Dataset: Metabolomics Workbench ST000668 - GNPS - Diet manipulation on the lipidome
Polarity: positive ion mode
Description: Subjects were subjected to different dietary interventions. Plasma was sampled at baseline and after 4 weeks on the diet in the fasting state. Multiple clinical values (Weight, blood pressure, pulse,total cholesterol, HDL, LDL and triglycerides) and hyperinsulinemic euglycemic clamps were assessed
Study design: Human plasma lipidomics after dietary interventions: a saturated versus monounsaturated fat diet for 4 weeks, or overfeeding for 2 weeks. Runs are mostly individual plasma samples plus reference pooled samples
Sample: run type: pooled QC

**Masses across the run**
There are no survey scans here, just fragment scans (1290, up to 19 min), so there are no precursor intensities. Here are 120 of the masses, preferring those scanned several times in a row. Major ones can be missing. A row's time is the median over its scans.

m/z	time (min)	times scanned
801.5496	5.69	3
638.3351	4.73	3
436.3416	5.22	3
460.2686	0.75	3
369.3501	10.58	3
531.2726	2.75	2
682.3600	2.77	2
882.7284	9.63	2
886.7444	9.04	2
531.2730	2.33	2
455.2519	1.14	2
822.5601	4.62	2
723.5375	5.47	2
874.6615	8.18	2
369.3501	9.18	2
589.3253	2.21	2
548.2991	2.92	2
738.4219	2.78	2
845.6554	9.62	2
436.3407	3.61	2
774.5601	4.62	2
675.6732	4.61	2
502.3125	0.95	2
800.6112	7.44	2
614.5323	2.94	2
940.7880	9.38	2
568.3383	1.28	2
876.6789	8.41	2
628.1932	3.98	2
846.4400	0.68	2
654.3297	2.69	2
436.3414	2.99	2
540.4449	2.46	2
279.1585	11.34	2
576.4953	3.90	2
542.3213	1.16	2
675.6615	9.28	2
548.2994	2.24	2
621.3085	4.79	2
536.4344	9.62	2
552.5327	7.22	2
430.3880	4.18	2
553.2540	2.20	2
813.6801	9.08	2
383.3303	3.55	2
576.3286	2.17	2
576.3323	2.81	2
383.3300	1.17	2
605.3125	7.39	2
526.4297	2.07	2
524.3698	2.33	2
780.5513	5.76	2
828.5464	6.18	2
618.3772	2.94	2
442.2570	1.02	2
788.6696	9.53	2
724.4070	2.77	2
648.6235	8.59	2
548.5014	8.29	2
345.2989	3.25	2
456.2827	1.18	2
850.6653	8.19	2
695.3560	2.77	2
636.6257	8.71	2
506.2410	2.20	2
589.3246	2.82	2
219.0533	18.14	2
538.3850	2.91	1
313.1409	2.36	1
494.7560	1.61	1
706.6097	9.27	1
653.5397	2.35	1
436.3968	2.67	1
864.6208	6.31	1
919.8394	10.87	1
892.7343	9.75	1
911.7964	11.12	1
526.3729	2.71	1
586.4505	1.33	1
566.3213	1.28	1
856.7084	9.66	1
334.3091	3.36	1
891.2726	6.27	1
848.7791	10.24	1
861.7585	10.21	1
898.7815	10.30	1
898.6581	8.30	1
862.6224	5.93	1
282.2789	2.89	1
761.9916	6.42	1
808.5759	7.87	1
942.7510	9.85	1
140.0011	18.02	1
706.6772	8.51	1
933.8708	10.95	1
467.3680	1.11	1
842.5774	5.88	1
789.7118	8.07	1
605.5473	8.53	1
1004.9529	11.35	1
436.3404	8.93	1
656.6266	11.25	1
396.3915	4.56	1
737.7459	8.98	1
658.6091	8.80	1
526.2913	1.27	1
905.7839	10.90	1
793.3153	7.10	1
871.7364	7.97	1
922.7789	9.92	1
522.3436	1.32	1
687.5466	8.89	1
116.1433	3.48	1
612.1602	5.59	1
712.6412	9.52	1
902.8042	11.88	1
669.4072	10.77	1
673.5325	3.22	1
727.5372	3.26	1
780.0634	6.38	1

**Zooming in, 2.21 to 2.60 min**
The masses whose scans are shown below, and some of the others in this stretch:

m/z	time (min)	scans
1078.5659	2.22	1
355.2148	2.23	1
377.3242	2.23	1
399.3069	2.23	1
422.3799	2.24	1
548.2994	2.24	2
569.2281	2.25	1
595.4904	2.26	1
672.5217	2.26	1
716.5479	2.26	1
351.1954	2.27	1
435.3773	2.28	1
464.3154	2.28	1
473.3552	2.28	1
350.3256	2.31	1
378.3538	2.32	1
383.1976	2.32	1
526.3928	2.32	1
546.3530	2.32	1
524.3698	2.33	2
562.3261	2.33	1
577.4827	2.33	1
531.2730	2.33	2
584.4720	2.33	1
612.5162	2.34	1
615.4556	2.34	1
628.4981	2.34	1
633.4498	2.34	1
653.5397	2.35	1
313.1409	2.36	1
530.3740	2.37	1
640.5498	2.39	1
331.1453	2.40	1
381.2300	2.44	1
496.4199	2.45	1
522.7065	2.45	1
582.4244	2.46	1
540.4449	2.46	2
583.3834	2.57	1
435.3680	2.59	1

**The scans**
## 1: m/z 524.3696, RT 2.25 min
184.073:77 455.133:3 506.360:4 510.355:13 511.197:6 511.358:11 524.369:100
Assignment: Composition C26H55NO7P+; not identified further.
Peak formulas, by exact mass: 184.073: C5H15NO4P+ | 506.360: C26H53NO6P+ loss of H2O | 510.355: C25H53NO7P+ loss of CH2 | 524.369: C26H55NO7P+ (precursor)

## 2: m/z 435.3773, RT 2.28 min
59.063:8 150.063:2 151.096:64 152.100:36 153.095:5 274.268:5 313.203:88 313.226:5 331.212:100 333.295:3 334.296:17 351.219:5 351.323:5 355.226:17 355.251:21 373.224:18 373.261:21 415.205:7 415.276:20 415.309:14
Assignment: Composition C23H51N2O5+; not identified further. Another ion of the same compound would help confirm this. Much of the strong signal is not assigned to this ion.

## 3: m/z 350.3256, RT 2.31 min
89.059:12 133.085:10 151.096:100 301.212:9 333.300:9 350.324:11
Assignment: C19H44NO4+; most likely C19H40O4 as [M+NH4]+. No structure assigned. Likely class: Organooxygen compounds.
Peak formulas, by exact mass: 151.096: C6H15O4+ loss of C13H29N | 333.300: C19H41O4+ loss of NH3 | 350.324: C19H44NO4+ (precursor)
Structure candidates for C19H40O4 [M+NH4]+, most likely first: 2-[2-(2-tridecoxyethoxy)ethoxy]ethanol, CCCCCCCCCCCCCOCCOCCOCCO 0.50 | none of these 0.50

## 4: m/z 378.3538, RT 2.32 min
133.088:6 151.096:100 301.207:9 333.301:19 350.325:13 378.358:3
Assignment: C21H48NO4+; most likely C21H44O4 as [M+NH4]+. No structure assigned.
Peak formulas, by exact mass: 151.096: C6H15O4+ | 333.301: C19H41O4+ loss of C2H7N | 378.358: C21H48NO4+ (precursor)
Structure candidates for C21H44O4 [M+NH4]+, most likely first: 2-[2-(2-pentadecoxyethoxy)ethoxy]ethanol, CCCCCCCCCCCCCCCOCCOCCOCCO 0.42 | none of these 0.58

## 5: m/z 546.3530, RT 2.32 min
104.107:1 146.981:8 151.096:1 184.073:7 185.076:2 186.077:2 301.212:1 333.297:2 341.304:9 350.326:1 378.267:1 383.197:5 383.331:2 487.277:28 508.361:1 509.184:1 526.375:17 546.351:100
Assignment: A weak lead: LPC 18:0 or its isomer PC O-18:0, C26H54NO7P, [M+Na]+. A better scan would help confirm this.
Peak formulas, by exact mass: 146.981: C2H5NaO4P+ | 151.096: C6H15O4+ | 333.297: C19H41O4+ | 341.304: C21H41O3+ | 487.277: C23H45NaO7P+ loss of C3H9N | 546.351: C26H54NNaO7P+ (precursor)

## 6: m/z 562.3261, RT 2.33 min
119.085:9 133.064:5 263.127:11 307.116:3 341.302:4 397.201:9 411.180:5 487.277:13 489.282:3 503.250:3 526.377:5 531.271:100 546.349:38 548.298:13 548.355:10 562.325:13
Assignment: Appears at about the same time as scan 5, and the two masses fit one molecule, C26H54NO7P, as [M+Na]+ there and [M+K]+ here. So this ion is probably C26H54KNO7P+.

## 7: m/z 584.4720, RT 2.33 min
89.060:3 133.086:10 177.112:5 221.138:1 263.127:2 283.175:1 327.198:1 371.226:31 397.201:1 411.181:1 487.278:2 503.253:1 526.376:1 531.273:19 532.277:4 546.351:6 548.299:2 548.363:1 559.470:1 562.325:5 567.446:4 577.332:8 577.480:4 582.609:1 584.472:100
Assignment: [M+NH4]+ of C30H62O9; a weak lead is CCCCCCCCCCCCCCOCCOCCOCCOCCOCCOCCOCCOCCO or something close to it.
Peak formulas, by exact mass: 89.060: C4H9O2+ | 133.086: C6H13O3+ | 177.112: C8H17O4+ | 371.226: C16H35O9+ | 567.446: C30H63O9+ loss of NH3 | 584.472: C30H66NO9+ (precursor)

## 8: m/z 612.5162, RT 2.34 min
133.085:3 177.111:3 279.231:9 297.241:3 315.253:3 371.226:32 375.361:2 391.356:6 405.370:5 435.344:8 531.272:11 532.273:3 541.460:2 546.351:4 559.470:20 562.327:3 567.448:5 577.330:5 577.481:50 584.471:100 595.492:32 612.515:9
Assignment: C36H70NO6+; most likely C36H66O6 as [M+NH4]+. No structure assigned. Much of the strong signal is not assigned to this ion.

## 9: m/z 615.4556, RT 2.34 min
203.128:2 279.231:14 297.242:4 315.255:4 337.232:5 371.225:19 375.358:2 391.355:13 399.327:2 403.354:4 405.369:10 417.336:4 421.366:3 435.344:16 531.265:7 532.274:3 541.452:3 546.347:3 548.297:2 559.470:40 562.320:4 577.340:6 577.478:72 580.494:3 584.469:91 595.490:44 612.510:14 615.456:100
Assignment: Best ion formula, uncertain: C36H64NaO6+. Much of the strong signal is not assigned to this ion.

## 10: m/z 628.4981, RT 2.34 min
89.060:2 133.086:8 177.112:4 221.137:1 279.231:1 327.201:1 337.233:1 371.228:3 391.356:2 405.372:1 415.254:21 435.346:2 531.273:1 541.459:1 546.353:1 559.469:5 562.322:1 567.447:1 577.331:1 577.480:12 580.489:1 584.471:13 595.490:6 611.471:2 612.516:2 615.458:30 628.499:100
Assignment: C32H70NO10+; most likely C32H66O10 as [M+NH4]+. No structure assigned.

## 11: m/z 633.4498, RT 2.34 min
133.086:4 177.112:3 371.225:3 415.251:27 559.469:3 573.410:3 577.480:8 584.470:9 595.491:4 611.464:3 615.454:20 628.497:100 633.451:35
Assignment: Comes out with scan 8, and the two masses fit one molecule, C36H66O6, as [M+NH4]+ there and [M+K]+ here. From this scan alone: Composition C32H66NaO10+; not identified further. Another ion of the same compound would help confirm this. Much of the strong signal is not assigned to this ion.

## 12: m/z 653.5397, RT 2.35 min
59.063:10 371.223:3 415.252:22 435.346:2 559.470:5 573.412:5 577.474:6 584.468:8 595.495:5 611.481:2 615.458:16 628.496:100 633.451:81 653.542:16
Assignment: Best ion formula, uncertain: C38H73N2O6+. Another ion of the same compound would help confirm this. Much of the strong signal is not assigned to this ion.

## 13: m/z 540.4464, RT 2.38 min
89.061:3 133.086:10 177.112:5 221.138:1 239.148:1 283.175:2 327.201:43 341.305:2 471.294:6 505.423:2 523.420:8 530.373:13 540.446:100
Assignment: C28H62NO8+; most likely C28H58O8 as [M+NH4]+. No structure assigned.
Peak formulas, by exact mass: 327.201: C14H31O8+ | 523.420: C28H59O8+ loss of NH3 | 540.446: C28H62NO8+ (precursor)
Structure candidates for C28H58O8 [M+NH4]+, most likely first: CCCCCCCCCCCCCCOCCOCCOCCOCCOCCOCCOCCO 0.26 | CCCCCCCCCCCCC(C)OCCOCCOCCOCCOCCOCCOCCO (in silico) 0.06 | none of these 0.68

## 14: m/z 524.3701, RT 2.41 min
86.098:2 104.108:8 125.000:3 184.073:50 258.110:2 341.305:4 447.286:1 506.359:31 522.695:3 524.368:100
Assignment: Appears at about the same time as scan 5, and the two masses fit one molecule, C26H54NO7P, as [M+Na]+ there and [M+H]+ here. LPC 18:0, C26H54NO7P, [M+H]+; lysophosphatidylcholine by its class-specific fragments. Branching and the place of the chain on the backbone are not determined.
Peak formulas, by exact mass: 104.108: C5H14NO+ | 125.000: C2H6O4P+ | 184.073: C5H15NO4P+ | 341.305: C21H41O3+ loss of C5H14NO4P | 506.359: C26H53NO6P+ loss of H2O | 524.368: C26H55NO7P+ (precursor)

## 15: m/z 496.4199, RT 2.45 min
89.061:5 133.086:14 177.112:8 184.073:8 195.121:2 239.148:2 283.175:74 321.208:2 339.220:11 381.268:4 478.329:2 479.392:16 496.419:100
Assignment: C26H58NO7+; most likely C26H54O7 as [M+NH4]+. No structure assigned.
Peak formulas, by exact mass: 283.175: C12H27O7+ | 479.392: C26H55O7+ loss of NH3 | 496.419: C26H58NO7+ (precursor)

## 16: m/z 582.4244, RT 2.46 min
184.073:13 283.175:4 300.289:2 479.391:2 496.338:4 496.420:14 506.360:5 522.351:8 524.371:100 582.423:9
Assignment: Candidate ion formulas, none certain: C35H56N3O4+, score 0.13.

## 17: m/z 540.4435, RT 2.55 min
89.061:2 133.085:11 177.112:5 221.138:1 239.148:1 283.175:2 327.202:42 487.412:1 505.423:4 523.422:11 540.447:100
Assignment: C28H62NO8+; most likely C28H58O8 as [M+NH4]+. No structure assigned.
Peak formulas, by exact mass: 327.202: C14H31O8+ | 523.422: C28H59O8+ loss of NH3 | 540.447: C28H62NO8+ (precursor)
Structure candidates for C28H58O8 [M+NH4]+, most likely first: CCCCCCCCCCCCCCOCCOCCOCCOCCOCCOCCOCCO 0.26 | CCCCCCCCCCCCC(C)OCCOCCOCCOCCOCCOCCOCCO (in silico) 0.06 | none of these 0.68

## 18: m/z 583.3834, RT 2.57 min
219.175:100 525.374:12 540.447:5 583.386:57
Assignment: Best ion formula, uncertain: C33H51N4O5+.
Peak formulas, by exact mass: 219.175: C15H23O+ | 583.386: C33H51N4O5+ (precursor)
Structure candidates for C33H47N3O5 [M+NH4]+, most likely first: CC(C)(C)c1cc(Cn2c(=O)[nH]c(=O)n(Cc3cc(C(C)(C)C)c(O)c(C(C)(C)C)c3)c2=O)cc(C(C)(C)C)c1O 0.46 | none of these 0.54

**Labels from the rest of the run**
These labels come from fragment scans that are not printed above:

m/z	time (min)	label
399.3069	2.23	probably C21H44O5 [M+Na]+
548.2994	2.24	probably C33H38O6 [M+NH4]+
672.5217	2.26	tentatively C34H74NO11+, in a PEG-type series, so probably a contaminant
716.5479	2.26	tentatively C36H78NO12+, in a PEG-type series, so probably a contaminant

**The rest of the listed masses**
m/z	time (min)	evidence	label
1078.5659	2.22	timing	probably [2M+NH4]+ of the molecule that gives 548.2994 (C33H38O6)
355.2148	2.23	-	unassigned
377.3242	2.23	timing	probably [M+H]+ of the molecule that gives 399.3069 (C21H44O5)
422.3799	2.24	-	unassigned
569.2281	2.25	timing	probably [M+K]+ of the molecule that gives 548.2994 (C33H38O6)
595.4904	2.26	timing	probably [M+H]+ of the molecule that gives 612.5162 (C36H66O6)
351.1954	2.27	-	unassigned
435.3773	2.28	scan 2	probably C23H51N2O5+ (the spectrum may be mixed)
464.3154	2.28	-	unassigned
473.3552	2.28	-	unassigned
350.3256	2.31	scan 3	probably C19H40O4 [M+NH4]+, in a PEG-type series, so probably a contaminant
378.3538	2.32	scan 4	probably C21H44O4 [M+NH4]+
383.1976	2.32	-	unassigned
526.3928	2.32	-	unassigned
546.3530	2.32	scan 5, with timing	probably [M+Na]+ of the molecule that gives 524.3698 (LPC 18:0)
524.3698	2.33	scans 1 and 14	LPC 18:0, C26H54NO7P [M+H]+
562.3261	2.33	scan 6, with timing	probably [M+K]+ of the molecule that gives 524.3698 (LPC 18:0)
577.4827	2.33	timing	probably [M+H-H2O]+ of the molecule that gives 612.5162 (C36H66O6)
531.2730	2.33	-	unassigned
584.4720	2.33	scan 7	tentatively CCCCCCCCCCCCCCOCCOCCOCCOCCOCCOCCOCCOCCO or an isomer, C30H62O9 [M+NH4]+, usually a lab contaminant
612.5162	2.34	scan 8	probably C36H66O6 [M+NH4]+ (the spectrum may be mixed)
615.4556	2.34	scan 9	tentatively C36H64NaO6+ (the spectrum may be mixed)
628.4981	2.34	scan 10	probably C32H66O10 [M+NH4]+, in a PEG-type series, so probably a contaminant
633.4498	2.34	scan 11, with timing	probably C32H66NaO10+ (the spectrum may be mixed), though it may just be [M+K]+ of the molecule that gives 612.5162 (C36H66O6)
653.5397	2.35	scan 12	tentatively C38H73N2O6+ (the spectrum may be mixed)
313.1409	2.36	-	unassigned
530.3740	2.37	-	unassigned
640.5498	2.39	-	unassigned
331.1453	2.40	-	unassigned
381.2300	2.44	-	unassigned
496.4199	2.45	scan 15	probably C26H54O7 [M+NH4]+, in a PEG-type series, so probably a contaminant
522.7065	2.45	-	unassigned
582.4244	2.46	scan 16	unassigned
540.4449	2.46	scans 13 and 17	probably C28H58O8 [M+NH4]+, in a PEG-type series, so probably a contaminant
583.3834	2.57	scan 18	tentatively C33H51N4O5+
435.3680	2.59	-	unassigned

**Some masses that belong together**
- At 2.23 min, 2 masses probably come from one molecule, C21H44O5: 399.3069 [M+Na]+ and 377.3242 [M+H]+.
- At 2.24 min, 3 masses probably come from one molecule, C33H38O6: 548.2994 [M+NH4]+, 569.2281 [M+K]+ and 1078.5659 [2M+NH4]+.
- At 2.33 min, 3 masses probably come from one molecule, LPC 18:0 (C26H54NO7P): 524.3698 [M+H]+, 546.3530 [M+Na]+ and 562.3261 [M+K]+.
- At 2.34 min, 3 masses probably come from one molecule, C36H66O6: 612.5162 [M+NH4]+, 595.4904 [M+H]+ and 577.4827 [M+H-H2O]+.